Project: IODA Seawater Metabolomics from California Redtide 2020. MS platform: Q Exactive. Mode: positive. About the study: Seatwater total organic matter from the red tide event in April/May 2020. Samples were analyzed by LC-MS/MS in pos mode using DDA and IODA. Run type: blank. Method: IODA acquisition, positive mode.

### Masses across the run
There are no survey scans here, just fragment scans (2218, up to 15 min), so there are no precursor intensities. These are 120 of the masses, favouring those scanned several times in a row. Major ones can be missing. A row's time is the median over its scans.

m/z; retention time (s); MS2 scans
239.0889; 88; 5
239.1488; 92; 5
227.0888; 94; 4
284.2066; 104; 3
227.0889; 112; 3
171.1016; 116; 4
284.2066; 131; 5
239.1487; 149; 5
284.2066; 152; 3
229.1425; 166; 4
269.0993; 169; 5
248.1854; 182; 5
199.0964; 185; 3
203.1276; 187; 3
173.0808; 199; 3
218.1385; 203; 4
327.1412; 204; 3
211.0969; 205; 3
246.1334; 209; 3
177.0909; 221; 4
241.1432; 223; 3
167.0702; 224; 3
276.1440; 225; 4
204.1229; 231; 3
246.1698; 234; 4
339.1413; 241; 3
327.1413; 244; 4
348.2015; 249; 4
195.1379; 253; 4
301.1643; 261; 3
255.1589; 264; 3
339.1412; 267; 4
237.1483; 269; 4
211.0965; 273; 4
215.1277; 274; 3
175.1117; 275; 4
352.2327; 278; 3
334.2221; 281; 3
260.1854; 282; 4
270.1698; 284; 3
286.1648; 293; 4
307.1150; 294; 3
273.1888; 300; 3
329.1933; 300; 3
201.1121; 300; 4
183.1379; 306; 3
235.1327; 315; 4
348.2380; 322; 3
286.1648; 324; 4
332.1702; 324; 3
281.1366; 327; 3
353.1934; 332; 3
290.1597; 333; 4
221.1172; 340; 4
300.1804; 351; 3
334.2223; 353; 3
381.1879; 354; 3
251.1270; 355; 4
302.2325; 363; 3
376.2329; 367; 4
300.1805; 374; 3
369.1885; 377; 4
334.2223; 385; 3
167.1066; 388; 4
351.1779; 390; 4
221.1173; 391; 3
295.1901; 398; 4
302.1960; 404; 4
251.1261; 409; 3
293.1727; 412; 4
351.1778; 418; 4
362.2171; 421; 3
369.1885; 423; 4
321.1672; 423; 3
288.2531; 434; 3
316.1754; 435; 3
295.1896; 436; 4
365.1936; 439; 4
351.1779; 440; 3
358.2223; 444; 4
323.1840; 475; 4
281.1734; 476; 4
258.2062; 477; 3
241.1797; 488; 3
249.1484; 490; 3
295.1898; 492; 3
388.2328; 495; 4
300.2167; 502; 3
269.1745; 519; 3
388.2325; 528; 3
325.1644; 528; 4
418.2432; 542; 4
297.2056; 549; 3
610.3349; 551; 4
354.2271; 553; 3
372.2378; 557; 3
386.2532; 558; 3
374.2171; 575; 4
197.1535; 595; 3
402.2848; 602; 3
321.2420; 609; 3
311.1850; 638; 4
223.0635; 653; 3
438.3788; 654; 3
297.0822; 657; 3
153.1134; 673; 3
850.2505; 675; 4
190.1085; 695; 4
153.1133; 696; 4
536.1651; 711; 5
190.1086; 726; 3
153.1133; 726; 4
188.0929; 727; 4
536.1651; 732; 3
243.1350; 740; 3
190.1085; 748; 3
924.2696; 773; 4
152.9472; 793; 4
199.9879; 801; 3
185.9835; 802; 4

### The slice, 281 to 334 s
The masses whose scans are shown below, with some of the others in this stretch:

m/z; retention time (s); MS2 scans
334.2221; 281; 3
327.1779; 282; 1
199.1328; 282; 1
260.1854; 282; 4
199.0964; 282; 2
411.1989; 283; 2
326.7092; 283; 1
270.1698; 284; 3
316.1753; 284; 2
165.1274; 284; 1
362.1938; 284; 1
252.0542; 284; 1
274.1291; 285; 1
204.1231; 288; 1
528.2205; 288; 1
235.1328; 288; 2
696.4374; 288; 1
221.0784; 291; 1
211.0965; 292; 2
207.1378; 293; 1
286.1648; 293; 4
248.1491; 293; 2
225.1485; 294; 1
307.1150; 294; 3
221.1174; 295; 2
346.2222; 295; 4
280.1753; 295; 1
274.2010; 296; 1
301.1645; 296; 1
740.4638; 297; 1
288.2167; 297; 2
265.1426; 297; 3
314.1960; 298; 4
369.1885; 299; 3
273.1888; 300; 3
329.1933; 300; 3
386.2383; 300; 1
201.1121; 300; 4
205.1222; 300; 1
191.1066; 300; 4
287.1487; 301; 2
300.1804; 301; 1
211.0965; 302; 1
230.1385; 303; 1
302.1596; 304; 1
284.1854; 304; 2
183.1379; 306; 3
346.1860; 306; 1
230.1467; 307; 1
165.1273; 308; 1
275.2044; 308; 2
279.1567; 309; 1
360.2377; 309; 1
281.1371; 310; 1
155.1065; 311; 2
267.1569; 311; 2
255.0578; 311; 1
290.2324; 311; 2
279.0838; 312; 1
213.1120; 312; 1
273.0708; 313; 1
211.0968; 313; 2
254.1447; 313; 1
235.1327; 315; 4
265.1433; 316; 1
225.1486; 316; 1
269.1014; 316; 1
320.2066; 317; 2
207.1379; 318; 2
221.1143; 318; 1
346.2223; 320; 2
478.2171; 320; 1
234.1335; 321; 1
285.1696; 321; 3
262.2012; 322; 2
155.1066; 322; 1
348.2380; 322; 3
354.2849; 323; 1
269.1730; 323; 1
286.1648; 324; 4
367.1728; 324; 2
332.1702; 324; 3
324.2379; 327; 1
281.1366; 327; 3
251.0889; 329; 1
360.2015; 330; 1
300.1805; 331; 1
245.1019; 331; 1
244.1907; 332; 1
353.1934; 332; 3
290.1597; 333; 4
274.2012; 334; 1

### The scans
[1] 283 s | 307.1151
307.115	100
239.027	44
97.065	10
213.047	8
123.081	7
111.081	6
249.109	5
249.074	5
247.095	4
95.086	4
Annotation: Likely formula C14H20O6 ([M+Na]+, ion C14H20NaO6+).

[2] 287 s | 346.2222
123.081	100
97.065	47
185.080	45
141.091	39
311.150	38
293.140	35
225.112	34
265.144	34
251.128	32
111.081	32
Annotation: Likely formula C17H28O6 ([M+NH4]+, ion C17H32NO6+).
Peaks: 265.144 C15H21O4+; 251.128 C14H19O4+; 185.080 C9H13O4+ (C8H19NO2 lost); 141.091 C8H13O2+; 111.081 C7H11O+; 97.065 C6H9O+

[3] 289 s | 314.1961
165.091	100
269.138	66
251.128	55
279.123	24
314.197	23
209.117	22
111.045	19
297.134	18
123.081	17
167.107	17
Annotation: Likely formula C16H24O5 ([M+NH4]+, ion C16H28NO5+).
Peaks: 314.197 precursor; 269.138 C14H21O5+ (C2H7N lost); 251.128 C14H19O4+; 209.117 C12H17O3+ (C4H11NO2 lost); 167.107 C10H15O2+ (C6H13NO3 lost); 165.091 C10H13O2+ (C6H15NO3 lost); 111.045 C6H7O2+

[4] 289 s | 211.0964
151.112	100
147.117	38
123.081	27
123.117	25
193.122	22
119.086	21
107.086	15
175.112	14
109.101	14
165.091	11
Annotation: Ion formula C11H15O4+; adduct and structure open.
Peaks: 165.091 C10H13O2+ (CH2O2 lost); 123.117 C9H15+ (C2O4 lost); 119.086 C9H11+ (C2H4O4 lost); 109.101 C8H13+ (C3H2O4 lost); 107.086 C8H11+ (C3H4O4 lost)

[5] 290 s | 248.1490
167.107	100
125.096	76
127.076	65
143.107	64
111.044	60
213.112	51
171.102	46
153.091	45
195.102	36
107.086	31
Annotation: Ion formula C11H22NO5+; adduct and structure open.
Peaks: 213.112 C11H17O4+ (H2O + NH3 lost); 195.102 C11H15O3+ (2 H2O + NH3 lost); 171.102 C9H15O3+ (C2H7NO2 lost); 167.107 C10H15O2+; 153.091 C9H13O2+; 143.107 C8H15O2+ (C3H7NO3 lost); 127.076 C7H11O2+ (C4H11NO3 lost); 125.096 C8H13O+ (C3H9NO4 lost); 111.044 C6H7O2+; 107.086 C8H11+

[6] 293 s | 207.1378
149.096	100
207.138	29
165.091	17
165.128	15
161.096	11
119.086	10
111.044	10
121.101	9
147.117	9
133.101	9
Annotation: Ion formula C13H19O2+; adduct and structure open.
Peaks: 207.138 precursor; 165.128 C11H17O+ (C2H2O lost); 165.091 C10H13O2+ (C3H6 lost); 161.096 C11H13O+ (C2H6O lost); 149.096 C10H13O+ (C3H6O lost); 147.117 C11H15+ (C2H4O2 lost); 133.101 C10H13+ (C3H6O2 lost); 119.086 C9H11+ (C4H8O2 lost); 111.044 C6H7O2+ (C7H12 lost)

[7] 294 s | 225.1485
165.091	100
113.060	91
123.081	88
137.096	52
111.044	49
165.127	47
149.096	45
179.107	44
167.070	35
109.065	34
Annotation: Likely formula C13H20O3 ([M+H]+, ion C13H21O3+).
Peaks: 179.107 C11H15O2+ (C2H6O lost); 167.070 C9H11O3+ (C4H10 lost); 165.127 C11H17O+ (C2H4O2 lost); 165.091 C10H13O2+ (C3H8O lost); 149.096 C10H13O+ (C3H8O2 lost); 113.060 C6H9O2+ (C7H12O lost); 111.044 C6H7O2+ (C7H14O lost); 109.065 C7H9O+ (C6H12O2 lost)

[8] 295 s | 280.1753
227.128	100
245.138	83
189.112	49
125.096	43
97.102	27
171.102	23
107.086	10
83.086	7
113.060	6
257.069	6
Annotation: Likely formula C12H22O6 ([M+NH4]+, ion C12H26NO6+).
Peaks: 245.138 C12H21O5+ (H2O + NH3 lost); 227.128 C12H19O4+ (2 H2O + NH3 lost); 189.112 C9H17O4+ (C3H9NO2 lost); 171.102 C9H15O3+; 125.096 C8H13O+; 113.060 C6H9O2+; 107.086 C8H11+; 97.102 C7H13+ (C5H13NO6 lost); 83.086 C6H11+ (C6H15NO6 lost)

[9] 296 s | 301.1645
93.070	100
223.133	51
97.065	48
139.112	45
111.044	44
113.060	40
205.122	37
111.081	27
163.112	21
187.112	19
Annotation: Ion formula C15H25O6+; adduct and structure open.
Peaks: 223.133 C13H19O3+ (C2H6O3 lost); 205.122 C13H17O2+; 187.112 C13H15O+; 163.112 C11H15O+ (C4H10O5 lost); 139.112 C9H15O+ (C6H10O5 lost); 113.060 C6H9O2+ (C9H16O4 lost); 111.081 C7H11O+ (C8H14O5 lost); 111.044 C6H7O2+ (C9H18O4 lost); 97.065 C6H9O+; 93.070 C7H9+

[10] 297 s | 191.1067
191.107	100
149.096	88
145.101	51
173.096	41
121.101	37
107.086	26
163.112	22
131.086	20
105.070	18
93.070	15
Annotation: Ion formula C12H15O2+; adduct and structure open.
Peaks: 191.107 precursor; 173.096 C12H13O+ (H2O lost); 163.112 C11H15O+ (CO lost); 149.096 C10H13O+ (C2H2O lost); 145.101 C11H13+ (CH2O2 lost); 131.086 C10H11+ (C2H4O2 lost); 107.086 C8H11+ (C4H4O2 lost); 105.070 C8H9+ (C4H6O2 lost); 93.070 C7H9+ (C5H6O2 lost)

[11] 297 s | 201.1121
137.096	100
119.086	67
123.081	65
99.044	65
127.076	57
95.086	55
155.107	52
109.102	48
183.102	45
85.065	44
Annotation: Ion formula C10H17O4+; adduct and structure open.
Peaks: 183.102 C10H15O3+ (H2O lost); 155.107 C9H15O2+ (CH2O2 lost); 127.076 C7H11O2+ (C3H6O2 lost); 119.086 C9H11+; 109.102 C8H13+ (C2H4O4 lost); 99.044 C5H7O2+ (C5H10O2 lost); 95.086 C7H11+ (C3H6O4 lost); 85.065 C5H9O+ (C5H8O3 lost)

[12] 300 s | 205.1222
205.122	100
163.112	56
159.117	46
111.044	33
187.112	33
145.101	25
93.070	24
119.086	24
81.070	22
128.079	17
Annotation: Ion formula C13H17O2+; adduct and structure open.
Peaks: 205.122 precursor; 187.112 C13H15O+ (H2O lost); 163.112 C11H15O+ (C2H2O lost); 159.117 C12H15+ (CH2O2 lost); 145.101 C11H13+ (C2H4O2 lost); 119.086 C9H11+ (C4H6O2 lost); 111.044 C6H7O2+ (C7H10 lost); 93.070 C7H9+ (C6H8O2 lost); 81.070 C6H9+ (C7H8O2 lost)

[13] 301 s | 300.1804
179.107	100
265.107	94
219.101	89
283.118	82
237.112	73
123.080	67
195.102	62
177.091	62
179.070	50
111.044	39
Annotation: Likely formula C15H22O5 ([M+NH4]+, ion C15H26NO5+).
Peaks: 237.112 C13H17O4+; 219.101 C13H15O3+; 195.102 C11H15O3+ (C4H11NO2 lost); 179.107 C11H15O2+ (C4H11NO3 lost); 111.044 C6H7O2+ (C9H19NO3 lost)

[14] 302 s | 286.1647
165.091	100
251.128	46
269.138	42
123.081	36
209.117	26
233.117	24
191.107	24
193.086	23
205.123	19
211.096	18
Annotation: Likely formula C14H20O5 ([M+NH4]+, ion C14H24NO5+).
Peaks: 269.138 C14H21O5+ (NH3 lost); 251.128 C14H19O4+ (H2O + NH3 lost); 233.117 C14H17O3+ (2 H2O + NH3 lost); 211.096 C11H15O4+ (C3H9NO lost); 209.117 C12H17O3+ (C2H7NO2 lost); 205.123 C13H17O2+; 193.086 C11H13O3+; 191.107 C12H15O2+; 165.091 C10H13O2+ (C4H11NO3 lost)

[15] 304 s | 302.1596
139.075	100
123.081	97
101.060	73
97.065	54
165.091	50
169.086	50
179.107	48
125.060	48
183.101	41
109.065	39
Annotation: Likely formula C14H20O6 ([M+NH4]+, ion C14H24NO6+).
Peaks: 183.101 C10H15O3+ (C4H9NO3 lost); 179.107 C11H15O2+ (C3H9NO4 lost); 169.086 C9H13O3+ (C5H11NO3 lost); 165.091 C10H13O2+ (C4H11NO4 lost); 125.060 C7H9O2+ (C7H15NO4 lost); 109.065 C7H9O+ (C7H15NO5 lost); 101.060 C5H9O2+; 97.065 C6H9O+

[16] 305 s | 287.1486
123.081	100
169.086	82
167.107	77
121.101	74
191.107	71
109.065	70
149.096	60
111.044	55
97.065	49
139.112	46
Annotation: Likely formula C14H22O6 ([M+H]+, ion C14H23O6+).
Peaks: 191.107 C12H15O2+; 169.086 C9H13O3+ (C5H10O3 lost); 167.107 C10H15O2+ (C4H8O4 lost); 149.096 C10H13O+ (C4H10O5 lost); 139.112 C9H15O+ (C5H8O5 lost); 111.044 C6H7O2+ (C8H16O4 lost); 109.065 C7H9O+ (C7H14O5 lost); 97.065 C6H9O+ (C8H14O5 lost)

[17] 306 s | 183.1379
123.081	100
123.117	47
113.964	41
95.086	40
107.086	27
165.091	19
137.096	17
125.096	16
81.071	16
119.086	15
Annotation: Likely formula C11H18O2 ([M+H]+, ion C11H19O2+).
Peaks: 125.096 C8H13O+ (C3H6O lost); 123.117 C9H15+ (C2H4O2 lost); 119.086 C9H11+; 107.086 C8H11+ (C3H8O2 lost); 95.086 C7H11+ (C4H8O2 lost); 81.071 C6H9+ (C5H10O2 lost)

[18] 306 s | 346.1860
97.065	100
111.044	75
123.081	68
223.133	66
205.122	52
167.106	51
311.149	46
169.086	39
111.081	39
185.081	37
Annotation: Likely formula C16H24O7 ([M+NH4]+, ion C16H28NO7+).
Peaks: 311.149 C16H23O6+ (H2O + NH3 lost); 223.133 C13H19O3+ (C3H9NO4 lost); 205.122 C13H17O2+; 185.081 C9H13O4+ (C7H15NO3 lost); 169.086 C9H13O3+ (C7H15NO4 lost); 167.106 C10H15O2+ (C6H13NO5 lost); 111.081 C7H11O+; 111.044 C6H7O2+; 97.065 C6H9O+

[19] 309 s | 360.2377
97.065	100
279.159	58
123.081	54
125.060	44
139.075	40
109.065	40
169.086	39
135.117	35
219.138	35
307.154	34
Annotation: Best ion formula, uncertain: C18H34NO6+.
Peaks: 279.159 C16H23O4+; 169.086 C9H13O3+ (C9H21NO3 lost); 135.117 C10H15+; 125.060 C7H9O2+; 109.065 C7H9O+; 97.065 C6H9O+

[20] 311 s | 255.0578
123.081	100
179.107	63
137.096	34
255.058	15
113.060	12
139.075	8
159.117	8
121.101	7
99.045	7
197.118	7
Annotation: Small ions: 99.045 C5H7O2+. Formula: undetermined. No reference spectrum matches.

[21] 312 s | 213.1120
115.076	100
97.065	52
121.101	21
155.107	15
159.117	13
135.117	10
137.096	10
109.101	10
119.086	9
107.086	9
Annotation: Ion formula C11H17O4+; adduct and structure open.
Peaks: 155.107 C9H15O2+ (C2H2O2 lost); 135.117 C10H15+ (CH2O4 lost); 119.086 C9H11+ (C2H6O4 lost); 115.076 C6H11O2+ (C5H6O2 lost); 109.101 C8H13+ (C3H4O4 lost); 107.086 C8H11+ (C3H6O4 lost); 97.065 C6H9O+ (C5H8O3 lost)

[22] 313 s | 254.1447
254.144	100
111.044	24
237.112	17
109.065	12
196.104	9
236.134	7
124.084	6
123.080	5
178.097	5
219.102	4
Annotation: Precursor loses H2O to 236.134. Formula: undetermined. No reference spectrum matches.

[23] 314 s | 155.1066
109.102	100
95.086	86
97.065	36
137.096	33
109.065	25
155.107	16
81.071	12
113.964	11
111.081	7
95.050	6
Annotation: Ion formula C9H15O2+; adduct and structure open.
Peaks: 155.107 precursor; 111.081 C7H11O+ (C2H4O lost); 109.102 C8H13+ (CH2O2 lost); 109.065 C7H9O+ (C2H6O lost); 97.065 C6H9O+ (C3H6O lost); 95.086 C7H11+ (C2H4O2 lost); 95.050 C6H7O+ (C3H8O lost); 81.071 C6H9+ (C3H6O2 lost)

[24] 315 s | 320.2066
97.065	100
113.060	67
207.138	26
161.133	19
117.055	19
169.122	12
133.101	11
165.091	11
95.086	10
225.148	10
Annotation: Likely formula C15H26O6 ([M+NH4]+, ion C15H30NO6+).
Peaks: 225.148 C13H21O3+; 207.138 C13H19O2+; 169.122 C10H17O2+ (C5H13NO4 lost); 165.091 C10H13O2+; 161.133 C12H17+; 133.101 C10H13+; 117.055 C5H9O3+; 113.060 C6H9O2+; 97.065 C6H9O+; 95.086 C7H11+

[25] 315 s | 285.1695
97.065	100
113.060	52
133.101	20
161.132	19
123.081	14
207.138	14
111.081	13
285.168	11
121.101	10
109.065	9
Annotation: Comes out with scan 24, and the two masses fit one molecule, C15H26O6, as [M+NH4]+ there and [M+H-H2O]+ here. That would make the ion C15H25O5+.
Peaks: 285.168 precursor; 207.138 C13H19O2+ (C2H6O3 lost); 161.132 C12H17+ (C3H8O5 lost); 133.101 C10H13+ (C5H12O5 lost); 113.060 C6H9O2+ (C9H16O3 lost); 111.081 C7H11O+ (C8H14O4 lost); 109.065 C7H9O+ (C8H16O4 lost); 97.065 C6H9O+ (C9H16O4 lost)

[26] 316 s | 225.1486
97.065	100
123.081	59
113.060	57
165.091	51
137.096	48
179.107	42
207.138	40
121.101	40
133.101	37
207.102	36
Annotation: Ion formula C13H21O3+; adduct and structure open.
Peaks: 207.138 C13H19O2+ (H2O lost); 179.107 C11H15O2+ (C2H6O lost); 165.091 C10H13O2+ (C3H8O lost); 133.101 C10H13+ (C3H8O3 lost); 113.060 C6H9O2+ (C7H12O lost); 97.065 C6H9O+ (C7H12O2 lost)

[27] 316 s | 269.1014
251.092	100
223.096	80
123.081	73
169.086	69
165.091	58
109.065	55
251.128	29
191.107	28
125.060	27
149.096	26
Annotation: Ion formula C13H17O6+; adduct and structure open.
Peaks: 251.092 C13H15O5+ (H2O lost); 223.096 C12H15O4+ (CH2O2 lost); 191.107 C12H15O2+ (CH2O4 lost); 169.086 C9H13O3+ (C4H4O3 lost); 165.091 C10H13O2+ (C3H4O4 lost); 149.096 C10H13O+ (C3H4O5 lost); 125.060 C7H9O2+ (C6H8O4 lost); 109.065 C7H9O+ (C6H8O5 lost)

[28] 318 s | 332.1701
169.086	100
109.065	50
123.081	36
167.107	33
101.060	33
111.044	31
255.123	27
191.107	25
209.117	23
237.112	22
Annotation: Likely formula C15H22O7 ([M+NH4]+, ion C15H26NO7+).
Peaks: 255.123 C13H19O5+ (C2H7NO2 lost); 237.112 C13H17O4+; 209.117 C12H17O3+ (C3H9NO4 lost); 191.107 C12H15O2+; 169.086 C9H13O3+ (C6H13NO4 lost); 167.107 C10H15O2+ (C5H11NO5 lost); 111.044 C6H7O2+; 109.065 C7H9O+; 101.060 C5H9O2+

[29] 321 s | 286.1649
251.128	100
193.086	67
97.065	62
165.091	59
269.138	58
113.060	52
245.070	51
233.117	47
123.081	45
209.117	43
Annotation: Likely formula C14H20O5 ([M+NH4]+, ion C14H24NO5+).
Peaks: 269.138 C14H21O5+ (NH3 lost); 251.128 C14H19O4+ (H2O + NH3 lost); 233.117 C14H17O3+ (2 H2O + NH3 lost); 209.117 C12H17O3+ (C2H7NO2 lost); 193.086 C11H13O3+; 165.091 C10H13O2+ (C4H11NO3 lost); 113.060 C6H9O2+ (C8H15NO3 lost); 97.065 C6H9O+ (C8H15NO4 lost)

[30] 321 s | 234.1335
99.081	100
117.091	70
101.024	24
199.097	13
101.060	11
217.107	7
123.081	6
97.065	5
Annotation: Likely formula C10H16O5 ([M+NH4]+, ion C10H20NO5+).
Peaks: 217.107 C10H17O5+ (NH3 lost); 199.097 C10H15O4+ (H2O + NH3 lost); 117.091 C6H13O2+ (C4H7NO3 lost); 101.060 C5H9O2+ (C5H11NO3 lost); 101.024 C4H5O3+ (C6H15NO2 lost); 99.081 C6H11O+ (C4H9NO4 lost); 97.065 C6H9O+ (C4H11NO4 lost)

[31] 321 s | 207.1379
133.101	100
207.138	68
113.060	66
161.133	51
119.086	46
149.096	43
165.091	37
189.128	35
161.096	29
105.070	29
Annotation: Ion formula C13H19O2+; adduct and structure open.
Peaks: 207.138 precursor; 189.128 C13H17O+ (H2O lost); 165.091 C10H13O2+ (C3H6 lost); 161.133 C12H17+ (CH2O2 lost); 161.096 C11H13O+ (C2H6O lost); 149.096 C10H13O+ (C3H6O lost); 133.101 C10H13+ (C3H6O2 lost); 119.086 C9H11+ (C4H8O2 lost); 113.060 C6H9O2+ (C7H10 lost); 105.070 C8H9+ (C5H10O2 lost)

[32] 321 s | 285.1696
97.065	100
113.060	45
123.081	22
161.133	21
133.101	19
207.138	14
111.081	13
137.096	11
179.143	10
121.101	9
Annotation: Elutes with scan 24, and the two masses fit one molecule, C15H26O6, as [M+NH4]+ there and [M+H-H2O]+ here. That would make the ion C15H25O5+.
Peaks: 207.138 C13H19O2+ (C2H6O3 lost); 179.143 C12H19O+ (C3H6O4 lost); 161.133 C12H17+ (C3H8O5 lost); 133.101 C10H13+ (C5H12O5 lost); 113.060 C6H9O2+ (C9H16O3 lost); 111.081 C7H11O+ (C8H14O4 lost); 97.065 C6H9O+ (C9H16O4 lost)

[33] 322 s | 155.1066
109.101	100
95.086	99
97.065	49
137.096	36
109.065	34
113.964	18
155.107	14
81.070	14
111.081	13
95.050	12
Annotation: Ion formula C9H15O2+; adduct and structure open.
Peaks: 155.107 precursor; 111.081 C7H11O+ (C2H4O lost); 109.101 C8H13+ (CH2O2 lost); 109.065 C7H9O+ (C2H6O lost); 97.065 C6H9O+ (C3H6O lost); 95.086 C7H11+ (C2H4O2 lost); 95.050 C6H7O+ (C3H8O lost); 81.070 C6H9+ (C3H6O2 lost)

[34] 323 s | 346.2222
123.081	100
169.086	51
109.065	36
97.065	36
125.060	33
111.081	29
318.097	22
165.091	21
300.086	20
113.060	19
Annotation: Best ion formula, uncertain: C17H32NO6+.
Peaks: 169.086 C9H13O3+ (C8H19NO3 lost); 165.091 C10H13O2+; 125.060 C7H9O2+; 113.060 C6H9O2+; 111.081 C7H11O+; 109.065 C7H9O+; 97.065 C6H9O+

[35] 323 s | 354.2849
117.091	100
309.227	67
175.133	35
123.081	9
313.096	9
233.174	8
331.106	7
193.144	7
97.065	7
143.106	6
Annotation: Likely formula C17H36O6 ([M+NH4]+, ion C17H40NO6+).
Peaks: 309.227 C15H33O6+ (C2H7N lost); 193.144 C9H21O4+ (C8H19NO2 lost); 175.133 C9H19O3+; 143.106 C8H15O2+; 117.091 C6H13O2+; 97.065 C6H9O+
Possible structures for C17H36O6 [M+NH4]+ (probability): CCOCC(C)OCC(C)OCC(C)OCC(C)OCC(C)O (43%); CCOC(C)COC(C)COC(C)COC(C)COC(C)CO (11%); CCOCCCOCCCOCCCOCCCOCCCO (in silico) (3%); not listed (43%)

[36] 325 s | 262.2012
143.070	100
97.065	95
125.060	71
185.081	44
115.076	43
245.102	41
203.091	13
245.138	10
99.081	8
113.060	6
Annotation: Likely formula C13H24O4 ([M+NH4]+, ion C13H28NO4+). Likely class: Fatty Acyls.
Peaks: 143.070 C7H11O3+; 125.060 C7H9O2+; 115.076 C6H11O2+ (C7H17NO2 lost); 113.060 C6H9O2+; 99.081 C6H11O+ (C7H17NO3 lost); 97.065 C6H9O+

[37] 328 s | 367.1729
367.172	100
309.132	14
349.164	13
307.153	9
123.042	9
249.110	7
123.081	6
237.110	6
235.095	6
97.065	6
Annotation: Likely formula C17H28O7 ([M+Na]+, ion C17H28NaO7+).
Peaks: 367.172 precursor; 349.164 C17H26NaO6+ (H2O lost); 309.132 C14H22NaO6+ (C3H6O lost); 307.153 C15H24NaO5+ (C2H4O2 lost); 249.110 C12H18NaO4+ (C5H10O3 lost); 237.110 C11H18NaO4+ (C6H10O3 lost); 235.095 C11H16NaO4+ (C6H12O3 lost); 123.042 C5H8NaO2+; 97.065 C6H9O+

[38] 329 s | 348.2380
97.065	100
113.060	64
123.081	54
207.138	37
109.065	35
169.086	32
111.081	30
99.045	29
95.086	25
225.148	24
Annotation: Likely formula C17H30O6 ([M+NH4]+, ion C17H34NO6+).
Peaks: 169.086 C9H13O3+; 113.060 C6H9O2+; 111.081 C7H11O+; 109.065 C7H9O+; 99.045 C5H7O2+; 97.065 C6H9O+; 95.086 C7H11+

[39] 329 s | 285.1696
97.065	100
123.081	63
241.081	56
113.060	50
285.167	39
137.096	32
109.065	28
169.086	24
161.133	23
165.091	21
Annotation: This mass peaks at the same time as that of scan 24, and the two masses fit one molecule, C15H26O6, as [M+NH4]+ there and [M+H-H2O]+ here. The ion is then C15H25O5+.
Peaks: 285.167 precursor; 169.086 C9H13O3+ (C6H12O2 lost); 165.091 C10H13O2+ (C5H12O3 lost); 161.133 C12H17+ (C3H8O5 lost); 113.060 C6H9O2+ (C9H16O3 lost); 109.065 C7H9O+ (C8H16O4 lost); 97.065 C6H9O+ (C9H16O4 lost)

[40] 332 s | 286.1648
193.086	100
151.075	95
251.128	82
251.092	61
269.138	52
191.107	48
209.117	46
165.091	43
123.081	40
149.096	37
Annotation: Likely formula C14H20O5 ([M+NH4]+, ion C14H24NO5+).
Peaks: 269.138 C14H21O5+ (NH3 lost); 251.128 C14H19O4+ (H2O + NH3 lost); 209.117 C12H17O3+ (C2H7NO2 lost); 193.086 C11H13O3+; 191.107 C12H15O2+; 165.091 C10H13O2+ (C4H11NO3 lost); 151.075 C9H11O2+ (C5H13NO3 lost); 149.096 C10H13O+ (C4H11NO4 lost)

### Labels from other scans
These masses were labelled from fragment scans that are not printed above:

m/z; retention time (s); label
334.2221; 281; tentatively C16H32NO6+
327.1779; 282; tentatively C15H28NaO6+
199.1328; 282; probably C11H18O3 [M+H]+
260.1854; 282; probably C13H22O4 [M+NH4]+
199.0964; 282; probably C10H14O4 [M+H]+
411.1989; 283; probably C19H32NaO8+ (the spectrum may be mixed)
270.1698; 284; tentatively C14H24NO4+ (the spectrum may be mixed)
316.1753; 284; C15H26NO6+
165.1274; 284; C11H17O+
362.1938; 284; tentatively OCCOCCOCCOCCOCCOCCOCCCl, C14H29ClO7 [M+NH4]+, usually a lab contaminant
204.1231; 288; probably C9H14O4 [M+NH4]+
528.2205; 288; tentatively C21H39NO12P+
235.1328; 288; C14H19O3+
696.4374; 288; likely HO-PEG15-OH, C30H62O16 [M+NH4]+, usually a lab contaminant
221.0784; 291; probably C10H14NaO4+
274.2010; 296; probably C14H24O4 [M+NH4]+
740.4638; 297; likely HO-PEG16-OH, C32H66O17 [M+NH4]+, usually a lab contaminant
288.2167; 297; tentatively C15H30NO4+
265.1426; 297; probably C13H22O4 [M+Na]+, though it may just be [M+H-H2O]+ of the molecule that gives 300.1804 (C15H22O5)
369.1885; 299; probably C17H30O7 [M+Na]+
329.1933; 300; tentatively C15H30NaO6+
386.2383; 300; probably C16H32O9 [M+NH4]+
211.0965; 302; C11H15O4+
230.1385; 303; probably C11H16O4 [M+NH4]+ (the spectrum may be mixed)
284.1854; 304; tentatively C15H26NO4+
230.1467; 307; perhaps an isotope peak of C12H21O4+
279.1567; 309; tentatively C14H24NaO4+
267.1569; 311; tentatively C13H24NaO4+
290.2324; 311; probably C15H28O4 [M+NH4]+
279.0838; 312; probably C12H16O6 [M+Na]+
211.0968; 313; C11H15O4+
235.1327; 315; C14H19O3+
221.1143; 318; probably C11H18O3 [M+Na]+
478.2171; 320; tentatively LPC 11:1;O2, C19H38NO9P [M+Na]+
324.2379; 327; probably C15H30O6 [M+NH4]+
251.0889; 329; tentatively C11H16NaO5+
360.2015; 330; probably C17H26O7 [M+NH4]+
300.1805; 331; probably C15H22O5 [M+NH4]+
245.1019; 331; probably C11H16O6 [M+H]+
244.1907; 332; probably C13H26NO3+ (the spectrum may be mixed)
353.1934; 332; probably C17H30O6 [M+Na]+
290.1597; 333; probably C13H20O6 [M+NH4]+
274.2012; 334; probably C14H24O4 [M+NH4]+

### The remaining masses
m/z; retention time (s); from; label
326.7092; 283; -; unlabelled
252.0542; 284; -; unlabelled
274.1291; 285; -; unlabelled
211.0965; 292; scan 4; C11H15O4+
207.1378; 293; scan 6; C13H19O2+
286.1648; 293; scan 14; probably C14H20O5 [M+NH4]+
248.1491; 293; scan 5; C11H22NO5+
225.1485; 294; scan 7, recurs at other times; probably C13H20O3 [M+H]+ (perhaps background, or a peak's tail)
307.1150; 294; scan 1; probably C14H20O6 [M+Na]+
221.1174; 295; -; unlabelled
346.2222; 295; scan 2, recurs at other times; probably C17H28O6 [M+NH4]+ (perhaps background, or a peak's tail)
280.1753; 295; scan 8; probably C12H22O6 [M+NH4]+
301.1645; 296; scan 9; C15H25O6+
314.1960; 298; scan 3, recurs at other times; probably C16H24O5 [M+NH4]+ (perhaps background, or a peak's tail)
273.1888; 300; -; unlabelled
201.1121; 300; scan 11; C10H17O4+
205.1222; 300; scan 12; C13H17O2+
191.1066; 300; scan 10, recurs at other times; C12H15O2+ (perhaps background, or a peak's tail)
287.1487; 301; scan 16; probably C14H22O6 [M+H]+
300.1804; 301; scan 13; probably C15H22O5 [M+NH4]+
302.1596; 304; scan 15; probably C14H20O6 [M+NH4]+
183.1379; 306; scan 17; probably C11H18O2 [M+H]+
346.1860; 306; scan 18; probably C16H24O7 [M+NH4]+
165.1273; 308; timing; probably [M+H-H2O]+ of the molecule that gives 183.1379 (C11H18O2)
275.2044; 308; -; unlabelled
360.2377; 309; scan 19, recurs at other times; tentatively C18H34NO6+ (perhaps background, or a peak's tail)
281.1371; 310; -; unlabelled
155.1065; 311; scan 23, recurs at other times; C9H15O2+ (perhaps background, or a peak's tail)
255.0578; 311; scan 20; unlabelled
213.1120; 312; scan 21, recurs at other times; C11H17O4+ (perhaps background, or a peak's tail)
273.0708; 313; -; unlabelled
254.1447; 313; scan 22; unlabelled
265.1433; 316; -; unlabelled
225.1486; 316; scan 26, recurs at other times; C13H21O3+ (perhaps background, or a peak's tail)
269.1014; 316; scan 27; C13H17O6+
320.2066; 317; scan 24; probably C15H26O6 [M+NH4]+
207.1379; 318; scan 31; C13H19O2+
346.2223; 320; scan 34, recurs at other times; tentatively C17H32NO6+ (perhaps background, or a peak's tail)
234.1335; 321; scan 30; probably C10H16O5 [M+NH4]+
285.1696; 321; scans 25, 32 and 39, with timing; probably [M+H-H2O]+ of the molecule that gives 320.2066 (C15H26O6)
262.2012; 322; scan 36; probably C13H24O4 [M+NH4]+
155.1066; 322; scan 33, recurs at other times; C9H15O2+ (perhaps background, or a peak's tail)
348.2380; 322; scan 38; probably C17H30O6 [M+NH4]+
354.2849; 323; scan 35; probably C17H36O6 [M+NH4]+
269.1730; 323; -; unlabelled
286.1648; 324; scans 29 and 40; probably C14H20O5 [M+NH4]+
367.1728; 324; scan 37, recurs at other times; probably C17H28O7 [M+Na]+ (perhaps background, or a peak's tail)
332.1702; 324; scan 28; probably C15H22O7 [M+NH4]+
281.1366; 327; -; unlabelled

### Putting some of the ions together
- At 306 s, 2 masses probably come from one molecule, C11H18O2: 183.1379 [M+H]+ and 165.1273 [M+H-H2O]+.
- At 317 s, 2 masses probably come from one molecule, C15H26O6: 320.2066 [M+NH4]+ and 285.1696 [M+H-H2O]+.